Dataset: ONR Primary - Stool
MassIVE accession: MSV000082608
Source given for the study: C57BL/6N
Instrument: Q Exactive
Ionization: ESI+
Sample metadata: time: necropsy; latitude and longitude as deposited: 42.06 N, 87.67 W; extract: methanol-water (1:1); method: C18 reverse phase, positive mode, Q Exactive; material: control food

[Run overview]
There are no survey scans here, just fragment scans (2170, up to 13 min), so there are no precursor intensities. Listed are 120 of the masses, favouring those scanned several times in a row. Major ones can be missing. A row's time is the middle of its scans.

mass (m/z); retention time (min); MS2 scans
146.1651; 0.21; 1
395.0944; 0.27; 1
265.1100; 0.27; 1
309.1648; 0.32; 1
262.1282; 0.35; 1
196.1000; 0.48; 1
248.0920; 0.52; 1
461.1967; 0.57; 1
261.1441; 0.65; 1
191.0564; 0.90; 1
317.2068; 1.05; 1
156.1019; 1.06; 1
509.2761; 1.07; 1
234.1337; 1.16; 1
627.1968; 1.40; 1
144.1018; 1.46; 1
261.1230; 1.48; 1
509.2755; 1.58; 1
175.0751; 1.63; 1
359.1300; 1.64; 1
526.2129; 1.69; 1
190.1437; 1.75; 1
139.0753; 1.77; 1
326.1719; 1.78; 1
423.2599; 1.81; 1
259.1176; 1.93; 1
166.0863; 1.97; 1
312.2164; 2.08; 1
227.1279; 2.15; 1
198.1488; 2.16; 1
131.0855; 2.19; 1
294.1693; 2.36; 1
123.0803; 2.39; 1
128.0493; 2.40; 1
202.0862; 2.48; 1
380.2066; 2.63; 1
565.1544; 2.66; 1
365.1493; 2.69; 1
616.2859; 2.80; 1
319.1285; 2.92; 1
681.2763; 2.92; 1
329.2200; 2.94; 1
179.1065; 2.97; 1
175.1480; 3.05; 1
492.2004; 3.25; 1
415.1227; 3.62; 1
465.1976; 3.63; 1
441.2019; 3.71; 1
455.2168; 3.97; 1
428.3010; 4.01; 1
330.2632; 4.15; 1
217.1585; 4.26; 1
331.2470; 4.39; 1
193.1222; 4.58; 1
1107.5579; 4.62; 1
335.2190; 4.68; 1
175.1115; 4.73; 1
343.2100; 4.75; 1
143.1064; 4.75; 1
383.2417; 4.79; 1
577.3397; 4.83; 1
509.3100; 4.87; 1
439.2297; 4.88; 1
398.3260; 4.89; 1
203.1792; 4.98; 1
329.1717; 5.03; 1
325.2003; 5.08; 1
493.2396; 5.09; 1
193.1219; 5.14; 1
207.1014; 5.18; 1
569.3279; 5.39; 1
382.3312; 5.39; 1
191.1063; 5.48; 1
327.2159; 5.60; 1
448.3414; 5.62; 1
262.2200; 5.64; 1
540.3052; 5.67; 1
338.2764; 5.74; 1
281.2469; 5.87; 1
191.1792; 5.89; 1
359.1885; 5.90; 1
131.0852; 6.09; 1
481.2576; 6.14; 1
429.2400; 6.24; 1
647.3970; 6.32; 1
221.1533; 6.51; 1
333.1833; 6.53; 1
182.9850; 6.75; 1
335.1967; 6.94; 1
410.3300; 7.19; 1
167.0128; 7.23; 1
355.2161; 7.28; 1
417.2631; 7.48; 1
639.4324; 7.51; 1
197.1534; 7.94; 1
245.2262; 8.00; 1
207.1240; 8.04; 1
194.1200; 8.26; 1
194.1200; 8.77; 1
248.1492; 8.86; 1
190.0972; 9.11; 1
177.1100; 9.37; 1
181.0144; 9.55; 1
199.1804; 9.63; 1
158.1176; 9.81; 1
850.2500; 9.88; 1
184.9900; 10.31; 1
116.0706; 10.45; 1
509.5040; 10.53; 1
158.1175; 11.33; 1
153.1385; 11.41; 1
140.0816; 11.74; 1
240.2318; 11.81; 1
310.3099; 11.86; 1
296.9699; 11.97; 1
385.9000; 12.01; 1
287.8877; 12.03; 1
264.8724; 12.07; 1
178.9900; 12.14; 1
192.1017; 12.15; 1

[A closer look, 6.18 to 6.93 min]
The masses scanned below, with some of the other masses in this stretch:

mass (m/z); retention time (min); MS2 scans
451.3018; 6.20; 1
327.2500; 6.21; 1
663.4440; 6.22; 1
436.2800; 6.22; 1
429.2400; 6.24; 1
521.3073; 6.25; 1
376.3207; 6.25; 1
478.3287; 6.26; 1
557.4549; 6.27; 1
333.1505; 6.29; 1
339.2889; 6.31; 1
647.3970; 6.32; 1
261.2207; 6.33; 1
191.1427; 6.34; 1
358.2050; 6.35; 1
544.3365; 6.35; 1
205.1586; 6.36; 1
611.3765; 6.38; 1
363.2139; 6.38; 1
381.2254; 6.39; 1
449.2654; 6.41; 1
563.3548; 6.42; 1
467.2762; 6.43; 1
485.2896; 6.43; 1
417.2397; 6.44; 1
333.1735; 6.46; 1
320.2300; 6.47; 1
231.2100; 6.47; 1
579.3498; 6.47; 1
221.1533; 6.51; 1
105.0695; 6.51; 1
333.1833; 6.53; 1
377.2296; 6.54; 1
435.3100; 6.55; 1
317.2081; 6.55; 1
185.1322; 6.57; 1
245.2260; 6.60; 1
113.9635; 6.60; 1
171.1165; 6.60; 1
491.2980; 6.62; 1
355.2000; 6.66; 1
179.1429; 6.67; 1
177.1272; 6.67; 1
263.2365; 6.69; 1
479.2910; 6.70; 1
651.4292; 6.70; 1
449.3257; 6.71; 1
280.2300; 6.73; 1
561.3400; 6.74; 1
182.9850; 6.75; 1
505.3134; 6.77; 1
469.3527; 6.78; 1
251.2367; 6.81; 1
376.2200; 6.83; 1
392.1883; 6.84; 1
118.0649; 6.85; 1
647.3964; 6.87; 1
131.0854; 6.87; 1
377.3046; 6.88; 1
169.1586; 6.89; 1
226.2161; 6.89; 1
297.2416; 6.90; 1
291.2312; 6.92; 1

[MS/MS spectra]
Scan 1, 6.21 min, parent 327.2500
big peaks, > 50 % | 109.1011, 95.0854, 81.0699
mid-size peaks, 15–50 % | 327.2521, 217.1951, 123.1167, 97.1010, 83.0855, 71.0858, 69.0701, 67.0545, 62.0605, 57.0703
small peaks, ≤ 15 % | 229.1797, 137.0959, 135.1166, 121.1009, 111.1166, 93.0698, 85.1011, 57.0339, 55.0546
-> By mass alone: 123.1167 C9H15+, 121.1009 C9H13+, 111.1166 C8H15+, 109.1011 C8H13+, 97.1010 C7H13+, 95.0854 C7H11+, 93.0698 C7H9+, 85.1011 C6H13+, 83.0855 C6H11+, 81.0699 C6H9+, 71.0858 C5H11+, 69.0701 C5H9+, 67.0545 C5H7+, 62.0605 C2H8NO+, 57.0703 C4H9+, 57.0339 C3H5O+, 55.0546 C4H7+.

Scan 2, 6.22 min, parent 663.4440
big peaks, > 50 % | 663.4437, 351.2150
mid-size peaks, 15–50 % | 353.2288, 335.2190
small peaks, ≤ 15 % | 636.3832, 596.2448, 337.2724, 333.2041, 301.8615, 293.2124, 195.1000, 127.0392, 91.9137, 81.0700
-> By mass alone: 127.0392 C6H7O3+, 81.0700 C6H9+.

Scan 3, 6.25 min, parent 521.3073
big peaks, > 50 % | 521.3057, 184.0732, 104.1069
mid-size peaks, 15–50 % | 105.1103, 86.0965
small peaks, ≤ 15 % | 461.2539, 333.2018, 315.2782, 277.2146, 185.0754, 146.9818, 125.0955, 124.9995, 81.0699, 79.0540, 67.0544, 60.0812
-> By mass alone: 104.1069 C5H14NO+, 86.0965 C5H12N+, 81.0699 C6H9+, 60.0812 C3H10N+. Possible markers: 104.1069 (choline).

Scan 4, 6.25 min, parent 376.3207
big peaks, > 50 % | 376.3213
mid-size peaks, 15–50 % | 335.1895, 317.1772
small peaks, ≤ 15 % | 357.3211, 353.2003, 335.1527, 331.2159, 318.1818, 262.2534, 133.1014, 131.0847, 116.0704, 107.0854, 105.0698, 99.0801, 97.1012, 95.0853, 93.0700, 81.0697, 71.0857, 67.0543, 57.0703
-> Best ion formula, uncertain: C24H42NO2+.

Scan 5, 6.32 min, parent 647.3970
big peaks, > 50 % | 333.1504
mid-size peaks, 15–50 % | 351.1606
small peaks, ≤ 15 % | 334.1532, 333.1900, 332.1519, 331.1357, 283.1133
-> No confident match or formula.

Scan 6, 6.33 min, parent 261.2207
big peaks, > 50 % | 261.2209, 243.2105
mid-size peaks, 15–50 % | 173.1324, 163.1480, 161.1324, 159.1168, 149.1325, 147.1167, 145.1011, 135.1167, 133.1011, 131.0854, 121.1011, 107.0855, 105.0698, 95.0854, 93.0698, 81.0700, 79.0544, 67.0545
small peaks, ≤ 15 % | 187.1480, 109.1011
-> Ion formula C18H29O+; adduct and structure open. Confidence 1.00.
Annotated peaks:
  67.0545 C5H7+ (loss of C13H22O)
  79.0544 C6H7+ (loss of C12H22O)
  81.0700 C6H9+ (loss of C12H20O)
  93.0698 C7H9+ (loss of C11H20O)
  95.0854 C7H11+ (loss of C11H18O)
  105.0698 C8H9+ (loss of C10H20O)
  107.0855 C8H11+ (loss of C10H18O)
  109.1011 C8H13+ (loss of C10H16O)
  121.1011 C9H13+ (loss of C9H16O)
  131.0854 C10H11+ (loss of C8H18O)
  133.1011 C10H13+ (loss of C8H16O)
  135.1167 C10H15+ (loss of C8H14O)
  145.1011 C11H13+ (loss of C7H16O)
  147.1167 C11H15+ (loss of C7H14O)
  149.1325 C11H17+ (loss of C7H12O)
  159.1168 C12H15+ (loss of C6H14O)
  161.1324 C12H17+ (loss of C6H12O)
  163.1480 C12H19+ (loss of C6H10O)
  173.1324 C13H17+ (loss of C5H12O)
  187.1480 C14H19+ (loss of C4H10O)
  243.2105 C18H27+ (loss of H2O)
  261.2209 C18H29O+ precursor

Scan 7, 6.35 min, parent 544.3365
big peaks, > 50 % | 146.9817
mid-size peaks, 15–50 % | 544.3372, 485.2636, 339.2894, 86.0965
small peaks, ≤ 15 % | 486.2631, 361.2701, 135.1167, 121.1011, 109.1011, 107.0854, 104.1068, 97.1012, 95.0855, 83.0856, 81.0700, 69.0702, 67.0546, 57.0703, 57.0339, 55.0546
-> [M+Na]+ of LPC 18:1, C26H52NO7P. Confidence 0.91.
Annotated peaks:
  69.0702 C5H9+
  81.0700 C6H9+
  83.0856 C6H11+
  86.0965 C5H12N+
  95.0855 C7H11+
  97.1012 C7H13+
  104.1068 C5H14NO+
  107.0854 C8H11+
  109.1011 C8H13+
  121.1011 C9H13+
  146.9817 C2H5NaO4P+
  339.2894 C21H39O3+
  485.2636 C23H43NaO7P+ (loss of C3H9N)
  544.3372 C26H52NNaO7P+ precursor

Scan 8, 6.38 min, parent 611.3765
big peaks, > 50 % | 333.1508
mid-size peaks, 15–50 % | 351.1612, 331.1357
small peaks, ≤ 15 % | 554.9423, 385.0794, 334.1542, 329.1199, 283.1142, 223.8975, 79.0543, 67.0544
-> Tentative formulas, best first: C31H56NaO10+, score 0.51. Top candidate: [M+Na]+ of C31H56O10. Assuming C31H56NaO10+: assigned product ions: 351.1612 C13H28NaO9+, 333.1508 C13H26NaO8+, 331.1357 C13H24NaO8+, 283.1142 C12H20NaO6+.

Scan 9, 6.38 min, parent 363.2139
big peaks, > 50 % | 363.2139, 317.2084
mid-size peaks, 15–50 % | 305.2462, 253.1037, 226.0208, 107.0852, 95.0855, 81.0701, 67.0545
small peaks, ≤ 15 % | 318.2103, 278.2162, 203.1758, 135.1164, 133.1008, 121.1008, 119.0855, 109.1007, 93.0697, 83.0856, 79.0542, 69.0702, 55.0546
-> Best ion formula, uncertain: C19H32NaO5+. Another ion of the same compound would help confirm this. Confidence 0.56.
Annotated peaks:
  55.0546 C4H7+
  67.0545 C5H7+
  69.0702 C5H9+
  79.0542 C6H7+
  81.0701 C6H9+
  83.0856 C6H11+
  93.0697 C7H9+
  95.0855 C7H11+
  107.0852 C8H11+
  109.1007 C8H13+
  119.0855 C9H11+
  121.1008 C9H13+
  133.1008 C10H13+
  135.1164 C10H15+
  253.1037 C11H18NaO5+ (loss of C8H14)
  317.2084 C18H30NaO3+ (loss of CH2O2)
  363.2139 C19H32NaO5+ precursor

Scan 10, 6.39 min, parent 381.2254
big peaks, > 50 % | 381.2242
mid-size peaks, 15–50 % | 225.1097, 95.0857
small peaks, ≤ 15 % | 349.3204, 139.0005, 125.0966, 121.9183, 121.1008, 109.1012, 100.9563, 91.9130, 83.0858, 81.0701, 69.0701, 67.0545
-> By mass alone: 125.0966 C8H13O+, 121.1008 C9H13+, 109.1012 C8H13+, 95.0857 C7H11+, 83.0858 C6H11+, 81.0701 C6H9+, 69.0701 C5H9+, 67.0545 C5H7+.

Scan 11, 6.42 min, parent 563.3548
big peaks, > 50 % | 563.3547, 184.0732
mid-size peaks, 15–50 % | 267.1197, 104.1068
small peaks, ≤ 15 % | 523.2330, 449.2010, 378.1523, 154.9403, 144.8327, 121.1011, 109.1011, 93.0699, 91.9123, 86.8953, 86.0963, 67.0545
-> By mass alone: 121.1011 C9H13+, 109.1011 C8H13+, 104.1068 C5H14NO+, 93.0699 C7H9+, 86.0963 C5H12N+, 67.0545 C5H7+. Possible markers: 104.1068 (choline).

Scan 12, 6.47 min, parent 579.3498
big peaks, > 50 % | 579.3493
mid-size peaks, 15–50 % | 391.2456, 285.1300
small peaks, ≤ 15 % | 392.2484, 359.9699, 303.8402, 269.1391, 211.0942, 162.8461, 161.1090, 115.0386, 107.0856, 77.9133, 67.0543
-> By mass alone: 115.0386 C5H7O3+, 107.0856 C8H11+, 67.0543 C5H7+.

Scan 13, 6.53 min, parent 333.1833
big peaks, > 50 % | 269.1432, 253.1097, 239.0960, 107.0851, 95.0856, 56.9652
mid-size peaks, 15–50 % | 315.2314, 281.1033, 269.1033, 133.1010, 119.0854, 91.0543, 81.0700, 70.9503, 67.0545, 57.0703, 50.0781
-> By mass alone: 133.1010 C10H13+, 119.0854 C9H11+, 107.0851 C8H11+, 95.0856 C7H11+, 91.0543 C7H7+, 81.0700 C6H9+, 67.0545 C5H7+, 57.0703 C4H9+. Possible markers: 91.0543 (benzyl or tropylium).

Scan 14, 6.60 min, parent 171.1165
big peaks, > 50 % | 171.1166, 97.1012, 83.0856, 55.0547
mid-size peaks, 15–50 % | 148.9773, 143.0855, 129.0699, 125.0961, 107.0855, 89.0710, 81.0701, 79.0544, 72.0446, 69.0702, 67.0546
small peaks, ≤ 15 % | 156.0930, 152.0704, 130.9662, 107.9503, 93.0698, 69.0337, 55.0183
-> Best ion formula, uncertain: C13H15+. Confidence 0.77.
Annotated peaks:
  55.0547 C4H7+ (loss of C9H8)
  67.0546 C5H7+ (loss of C8H8)
  69.0702 C5H9+ (loss of C8H6)
  79.0544 C6H7+ (loss of C7H8)
  81.0701 C6H9+ (loss of C7H6)
  83.0856 C6H11+ (loss of C7H4)
  93.0698 C7H9+ (loss of C6H6)
  107.0855 C8H11+ (loss of C5H4)
  129.0699 C10H9+ (loss of C3H6)
  143.0855 C11H11+ (loss of C2H4)
  171.1166 C13H15+ precursor

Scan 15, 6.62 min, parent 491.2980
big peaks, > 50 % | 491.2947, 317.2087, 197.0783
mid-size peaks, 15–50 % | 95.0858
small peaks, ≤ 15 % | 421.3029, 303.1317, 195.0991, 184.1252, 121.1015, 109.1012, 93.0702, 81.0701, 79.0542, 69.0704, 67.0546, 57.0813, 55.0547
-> Best ion formula, uncertain: C26H44NaO7+. Confidence 0.61.
Annotated peaks:
  55.0547 C4H7+
  67.0546 C5H7+
  69.0704 C5H9+
  79.0542 C6H7+
  81.0701 C6H9+
  93.0702 C7H9+
  95.0858 C7H11+
  109.1012 C8H13+
  121.1015 C9H13+
  195.0991 C9H16NaO3+
  197.0783 C8H14NaO4+
  317.2087 C18H30NaO3+ (loss of C8H14O4)
  491.2947 C26H44NaO7+ precursor

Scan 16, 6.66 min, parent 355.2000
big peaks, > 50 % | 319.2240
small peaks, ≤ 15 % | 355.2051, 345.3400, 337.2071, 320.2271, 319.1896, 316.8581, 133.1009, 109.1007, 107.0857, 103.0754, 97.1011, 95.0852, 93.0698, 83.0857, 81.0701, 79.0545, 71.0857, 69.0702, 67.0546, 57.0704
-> Precursor loses HCl to 319.2240. By mass alone: 107.0857 C8H11+, 97.1011 C7H13+, 95.0852 C7H11+, 81.0701 C6H9+, 67.0546 C5H7+, 57.0704 C4H9+.

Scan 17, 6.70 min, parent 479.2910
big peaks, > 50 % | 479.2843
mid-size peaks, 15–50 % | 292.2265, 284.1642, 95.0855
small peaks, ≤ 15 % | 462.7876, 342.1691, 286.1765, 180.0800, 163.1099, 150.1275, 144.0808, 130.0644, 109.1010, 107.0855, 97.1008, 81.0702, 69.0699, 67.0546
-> By mass alone: 150.1275 C10H16N+, 144.0808 C10H10N+, 109.1010 C8H13+, 107.0855 C8H11+, 97.1008 C7H13+, 95.0855 C7H11+, 81.0702 C6H9+, 69.0699 C5H9+, 67.0546 C5H7+.

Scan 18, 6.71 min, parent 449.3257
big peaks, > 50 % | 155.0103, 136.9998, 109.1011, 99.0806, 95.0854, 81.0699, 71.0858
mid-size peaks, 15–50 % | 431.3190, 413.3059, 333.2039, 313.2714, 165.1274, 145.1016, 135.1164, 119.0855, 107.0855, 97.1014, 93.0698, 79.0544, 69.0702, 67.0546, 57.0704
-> Best ion formula, uncertain: C27H45O5+. Confidence 0.87.
Annotated peaks:
  57.0704 C4H9+
  67.0546 C5H7+
  69.0702 C5H9+
  71.0858 C5H11+
  79.0544 C6H7+
  81.0699 C6H9+
  93.0698 C7H9+
  95.0854 C7H11+
  97.1014 C7H13+
  99.0806 C6H11O+
  107.0855 C8H11+
  109.1011 C8H13+
  119.0855 C9H11+
  135.1164 C10H15+
  145.1016 C11H13+
  165.1274 C11H17O+
  413.3059 C27H41O3+ (loss of 2 H2O)

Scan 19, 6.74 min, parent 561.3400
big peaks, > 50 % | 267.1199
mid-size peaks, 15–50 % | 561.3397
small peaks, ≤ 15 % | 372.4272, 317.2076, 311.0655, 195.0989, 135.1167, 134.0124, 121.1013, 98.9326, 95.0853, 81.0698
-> By mass alone: 81.0698 C6H9+. Tentative formulas, best first: C30H50NaO8+, score 0.23.

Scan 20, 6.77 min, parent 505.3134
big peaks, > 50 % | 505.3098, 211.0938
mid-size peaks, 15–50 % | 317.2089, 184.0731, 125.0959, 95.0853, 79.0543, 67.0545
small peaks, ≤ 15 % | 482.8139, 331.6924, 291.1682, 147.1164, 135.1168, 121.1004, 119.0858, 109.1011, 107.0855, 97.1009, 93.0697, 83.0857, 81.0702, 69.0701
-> By mass alone: 135.1168 C10H15+, 125.0959 C8H13O+, 109.1011 C8H13+, 107.0855 C8H11+, 97.1009 C7H13+, 95.0853 C7H11+, 93.0697 C7H9+, 83.0857 C6H11+, 81.0702 C6H9+, 79.0543 C6H7+, 67.0545 C5H7+. Tentative formulas, best first: C27H46NaO7+, score 0.24.

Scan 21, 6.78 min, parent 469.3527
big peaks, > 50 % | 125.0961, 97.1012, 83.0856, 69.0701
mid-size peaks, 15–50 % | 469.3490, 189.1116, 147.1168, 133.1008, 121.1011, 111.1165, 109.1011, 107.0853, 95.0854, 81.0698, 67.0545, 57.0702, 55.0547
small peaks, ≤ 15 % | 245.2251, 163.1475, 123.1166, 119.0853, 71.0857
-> Best ion formula, uncertain: C27H49O6+. Another ion of the same compound would help confirm this. Confidence 0.63.
Annotated peaks:
  55.0547 C4H7+
  57.0702 C4H9+
  67.0545 C5H7+
  69.0701 C5H9+
  71.0857 C5H11+
  81.0698 C6H9+
  83.0856 C6H11+
  95.0854 C7H11+
  97.1012 C7H13+
  107.0853 C8H11+
  109.1011 C8H13+
  111.1165 C8H15+
  119.0853 C9H11+
  121.1011 C9H13+
  123.1166 C9H15+
  125.0961 C8H13O+
  133.1008 C10H13+
  147.1168 C11H15+
  163.1475 C12H19+
  189.1116 C9H17O4+
  469.3490 C27H49O6+ precursor

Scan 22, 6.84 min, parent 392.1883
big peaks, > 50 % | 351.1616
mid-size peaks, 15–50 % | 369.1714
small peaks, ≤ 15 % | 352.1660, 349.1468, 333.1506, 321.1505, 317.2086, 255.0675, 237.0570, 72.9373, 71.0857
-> Tentative formulas, best first: C21H30NO4S+, score 0.41.

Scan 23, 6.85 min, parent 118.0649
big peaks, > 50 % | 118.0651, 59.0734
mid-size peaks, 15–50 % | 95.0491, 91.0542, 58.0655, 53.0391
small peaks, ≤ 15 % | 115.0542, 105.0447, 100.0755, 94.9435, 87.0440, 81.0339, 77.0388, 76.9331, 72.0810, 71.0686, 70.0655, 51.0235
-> Ion formula C8H8N+; adduct and structure open.

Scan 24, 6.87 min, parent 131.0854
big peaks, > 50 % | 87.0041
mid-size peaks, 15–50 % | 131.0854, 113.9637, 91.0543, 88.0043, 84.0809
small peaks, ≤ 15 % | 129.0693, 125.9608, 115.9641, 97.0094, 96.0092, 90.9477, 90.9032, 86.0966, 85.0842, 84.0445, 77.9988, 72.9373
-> By mass alone: 91.0543 C7H7+. Possible markers: 91.0543 (benzyl or tropylium).

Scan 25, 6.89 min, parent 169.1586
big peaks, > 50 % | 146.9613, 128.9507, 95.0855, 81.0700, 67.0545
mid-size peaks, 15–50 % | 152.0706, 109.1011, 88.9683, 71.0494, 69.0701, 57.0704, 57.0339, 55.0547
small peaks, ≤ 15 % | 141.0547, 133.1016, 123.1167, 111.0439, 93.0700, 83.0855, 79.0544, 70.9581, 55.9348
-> C11H21O+; most likely C11H20O as [M+H]+. No structure assigned. Confidence 0.93.
Possible structures for C11H20O [M+H]+ (probability):
  2-undecenal, CCCCCCCCC=CC=O, p=18%
  other, p=82%
Annotated peaks:
  55.0547 C4H7+ (loss of C7H14O)
  57.0339 C3H5O+ (loss of C8H16)
  57.0704 C4H9+ (loss of C7H12O)
  67.0545 C5H7+ (loss of C6H14O)
  69.0701 C5H9+ (loss of C6H12O)
  71.0494 C4H7O+ (loss of C7H14)
  79.0544 C6H7+
  81.0700 C6H9+ (loss of C5H12O)
  83.0855 C6H11+ (loss of C5H10O)
  95.0855 C7H11+ (loss of C4H10O)
  109.1011 C8H13+ (loss of C3H8O)
  123.1167 C9H15+ (loss of C2H6O)

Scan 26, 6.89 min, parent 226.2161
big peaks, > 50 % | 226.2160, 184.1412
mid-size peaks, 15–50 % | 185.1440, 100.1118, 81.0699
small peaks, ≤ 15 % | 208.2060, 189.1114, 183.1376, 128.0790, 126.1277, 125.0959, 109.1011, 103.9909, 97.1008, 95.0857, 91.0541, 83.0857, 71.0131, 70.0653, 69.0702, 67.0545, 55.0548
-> Ion formula C14H28NO+; adduct and structure open.

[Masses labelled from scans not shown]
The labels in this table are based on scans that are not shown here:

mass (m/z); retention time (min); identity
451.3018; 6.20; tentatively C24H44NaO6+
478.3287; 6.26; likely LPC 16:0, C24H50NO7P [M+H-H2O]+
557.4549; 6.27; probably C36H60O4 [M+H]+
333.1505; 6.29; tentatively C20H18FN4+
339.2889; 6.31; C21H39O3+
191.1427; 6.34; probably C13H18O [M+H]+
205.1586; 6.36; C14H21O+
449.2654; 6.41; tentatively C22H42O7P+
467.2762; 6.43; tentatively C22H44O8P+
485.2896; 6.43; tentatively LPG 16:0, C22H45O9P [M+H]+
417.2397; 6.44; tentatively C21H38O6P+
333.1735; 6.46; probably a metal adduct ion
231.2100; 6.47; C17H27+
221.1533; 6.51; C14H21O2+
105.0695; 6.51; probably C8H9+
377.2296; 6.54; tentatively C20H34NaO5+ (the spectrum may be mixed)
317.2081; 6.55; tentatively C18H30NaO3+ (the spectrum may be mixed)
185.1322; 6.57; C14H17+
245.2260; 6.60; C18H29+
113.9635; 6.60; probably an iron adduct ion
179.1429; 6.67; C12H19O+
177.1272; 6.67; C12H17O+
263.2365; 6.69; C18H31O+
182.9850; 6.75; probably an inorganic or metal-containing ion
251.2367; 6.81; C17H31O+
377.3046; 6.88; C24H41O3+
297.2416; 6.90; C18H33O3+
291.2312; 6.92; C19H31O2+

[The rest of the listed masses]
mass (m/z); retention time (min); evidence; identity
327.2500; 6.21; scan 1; unassigned
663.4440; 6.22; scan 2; unassigned
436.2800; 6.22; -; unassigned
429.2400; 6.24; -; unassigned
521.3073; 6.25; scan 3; unassigned
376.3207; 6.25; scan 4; tentatively C24H42NO2+
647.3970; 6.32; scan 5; unassigned
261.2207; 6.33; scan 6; C18H29O+
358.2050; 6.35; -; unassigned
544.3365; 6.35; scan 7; LPC 18:1, C26H52NO7P [M+Na]+
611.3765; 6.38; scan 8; unassigned
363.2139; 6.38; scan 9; tentatively C19H32NaO5+
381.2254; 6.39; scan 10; unassigned
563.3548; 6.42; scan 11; unassigned
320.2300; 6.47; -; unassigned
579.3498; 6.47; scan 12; unassigned
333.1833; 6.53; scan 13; unassigned
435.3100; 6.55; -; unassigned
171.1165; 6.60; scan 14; tentatively C13H15+
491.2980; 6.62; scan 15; tentatively C26H44NaO7+
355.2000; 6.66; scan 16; unassigned
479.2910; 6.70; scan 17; unassigned
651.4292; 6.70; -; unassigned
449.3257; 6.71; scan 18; tentatively C27H45O5+
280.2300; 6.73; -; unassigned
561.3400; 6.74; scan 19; unassigned
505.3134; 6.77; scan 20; unassigned
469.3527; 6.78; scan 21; tentatively C27H49O6+
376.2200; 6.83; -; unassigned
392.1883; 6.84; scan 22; unassigned
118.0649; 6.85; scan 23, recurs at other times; probably C8H8N+ (perhaps background, or a peak's tail)
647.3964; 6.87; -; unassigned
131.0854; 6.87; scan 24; unassigned
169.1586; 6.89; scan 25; probably C11H20O [M+H]+
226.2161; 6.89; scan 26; probably C14H28NO+